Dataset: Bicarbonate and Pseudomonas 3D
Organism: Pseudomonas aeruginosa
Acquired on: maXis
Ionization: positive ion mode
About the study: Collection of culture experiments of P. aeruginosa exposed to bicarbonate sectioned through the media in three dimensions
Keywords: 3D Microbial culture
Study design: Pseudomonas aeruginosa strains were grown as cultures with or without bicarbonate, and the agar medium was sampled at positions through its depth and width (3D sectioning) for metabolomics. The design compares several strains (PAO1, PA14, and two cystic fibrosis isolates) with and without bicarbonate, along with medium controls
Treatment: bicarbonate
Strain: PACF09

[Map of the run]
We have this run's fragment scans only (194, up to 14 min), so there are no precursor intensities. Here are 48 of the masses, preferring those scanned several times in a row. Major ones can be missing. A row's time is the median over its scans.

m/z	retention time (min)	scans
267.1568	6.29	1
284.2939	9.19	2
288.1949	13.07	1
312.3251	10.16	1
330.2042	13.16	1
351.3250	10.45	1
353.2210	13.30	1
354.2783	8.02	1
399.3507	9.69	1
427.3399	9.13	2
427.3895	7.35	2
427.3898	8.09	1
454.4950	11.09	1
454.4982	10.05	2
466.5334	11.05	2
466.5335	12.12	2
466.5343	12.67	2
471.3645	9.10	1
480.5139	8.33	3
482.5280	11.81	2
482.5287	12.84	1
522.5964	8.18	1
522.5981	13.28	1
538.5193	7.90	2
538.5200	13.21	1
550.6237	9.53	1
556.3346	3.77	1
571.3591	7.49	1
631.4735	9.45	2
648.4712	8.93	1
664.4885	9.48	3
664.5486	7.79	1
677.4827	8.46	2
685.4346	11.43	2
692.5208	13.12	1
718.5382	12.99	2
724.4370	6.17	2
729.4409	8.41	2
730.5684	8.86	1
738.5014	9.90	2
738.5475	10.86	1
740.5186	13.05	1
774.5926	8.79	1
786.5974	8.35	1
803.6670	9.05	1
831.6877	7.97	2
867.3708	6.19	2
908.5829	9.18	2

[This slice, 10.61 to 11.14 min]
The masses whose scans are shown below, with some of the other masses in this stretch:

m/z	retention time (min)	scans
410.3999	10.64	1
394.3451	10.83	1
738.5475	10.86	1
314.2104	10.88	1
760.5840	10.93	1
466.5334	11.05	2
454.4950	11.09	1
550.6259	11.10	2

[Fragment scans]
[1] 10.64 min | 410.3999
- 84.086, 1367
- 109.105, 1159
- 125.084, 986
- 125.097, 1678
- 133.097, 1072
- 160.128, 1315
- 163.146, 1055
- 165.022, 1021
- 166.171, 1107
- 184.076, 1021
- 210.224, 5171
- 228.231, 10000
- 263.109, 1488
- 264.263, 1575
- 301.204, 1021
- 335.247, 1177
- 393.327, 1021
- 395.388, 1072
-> Tentative composition C26H52NO2+.

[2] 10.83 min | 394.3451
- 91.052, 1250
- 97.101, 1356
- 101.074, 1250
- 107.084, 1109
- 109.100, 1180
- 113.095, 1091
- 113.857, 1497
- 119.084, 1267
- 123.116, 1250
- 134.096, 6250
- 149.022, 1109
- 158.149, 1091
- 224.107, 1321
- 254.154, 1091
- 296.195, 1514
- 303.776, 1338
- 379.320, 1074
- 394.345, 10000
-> Tentative composition C28H44N+. A better scan would help confirm this.

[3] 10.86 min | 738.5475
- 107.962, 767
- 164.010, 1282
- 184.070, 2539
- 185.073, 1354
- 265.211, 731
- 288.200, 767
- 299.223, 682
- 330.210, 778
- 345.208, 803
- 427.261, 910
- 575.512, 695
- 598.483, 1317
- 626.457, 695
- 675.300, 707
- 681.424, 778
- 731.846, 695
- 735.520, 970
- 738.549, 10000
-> No confident match or formula.

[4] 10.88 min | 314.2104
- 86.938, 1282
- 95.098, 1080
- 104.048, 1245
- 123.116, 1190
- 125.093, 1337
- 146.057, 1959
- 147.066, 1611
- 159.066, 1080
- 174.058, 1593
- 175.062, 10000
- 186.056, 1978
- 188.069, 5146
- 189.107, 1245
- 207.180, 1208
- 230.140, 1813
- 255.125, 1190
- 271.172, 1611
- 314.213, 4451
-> Tentative composition C20H28NO2+.

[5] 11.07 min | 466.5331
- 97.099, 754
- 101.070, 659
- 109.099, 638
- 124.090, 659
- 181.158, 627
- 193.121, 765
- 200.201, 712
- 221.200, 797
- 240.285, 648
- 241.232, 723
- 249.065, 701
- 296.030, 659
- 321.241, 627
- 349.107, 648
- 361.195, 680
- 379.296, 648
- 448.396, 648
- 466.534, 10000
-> Tentative composition C32H68N+. A better scan would help confirm this.

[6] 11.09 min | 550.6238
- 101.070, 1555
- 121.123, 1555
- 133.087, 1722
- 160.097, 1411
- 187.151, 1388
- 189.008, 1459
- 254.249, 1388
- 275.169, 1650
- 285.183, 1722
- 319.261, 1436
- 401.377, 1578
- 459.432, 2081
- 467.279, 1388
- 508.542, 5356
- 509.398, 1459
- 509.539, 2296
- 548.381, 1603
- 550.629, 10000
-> Tentative composition C38H80N+. A better scan would help confirm this. Some main peaks are unassigned, so the spectrum may be mixed.

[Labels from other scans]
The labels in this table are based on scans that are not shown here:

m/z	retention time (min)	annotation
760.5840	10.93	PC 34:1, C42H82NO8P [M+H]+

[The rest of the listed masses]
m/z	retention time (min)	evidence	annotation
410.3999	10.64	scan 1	tentatively C26H52NO2+
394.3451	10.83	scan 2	tentatively C28H44N+
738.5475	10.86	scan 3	no label
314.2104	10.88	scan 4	tentatively C20H28NO2+
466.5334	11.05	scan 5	tentatively C32H68N+
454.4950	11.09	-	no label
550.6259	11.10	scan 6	tentatively C38H80N+ (the spectrum may be mixed)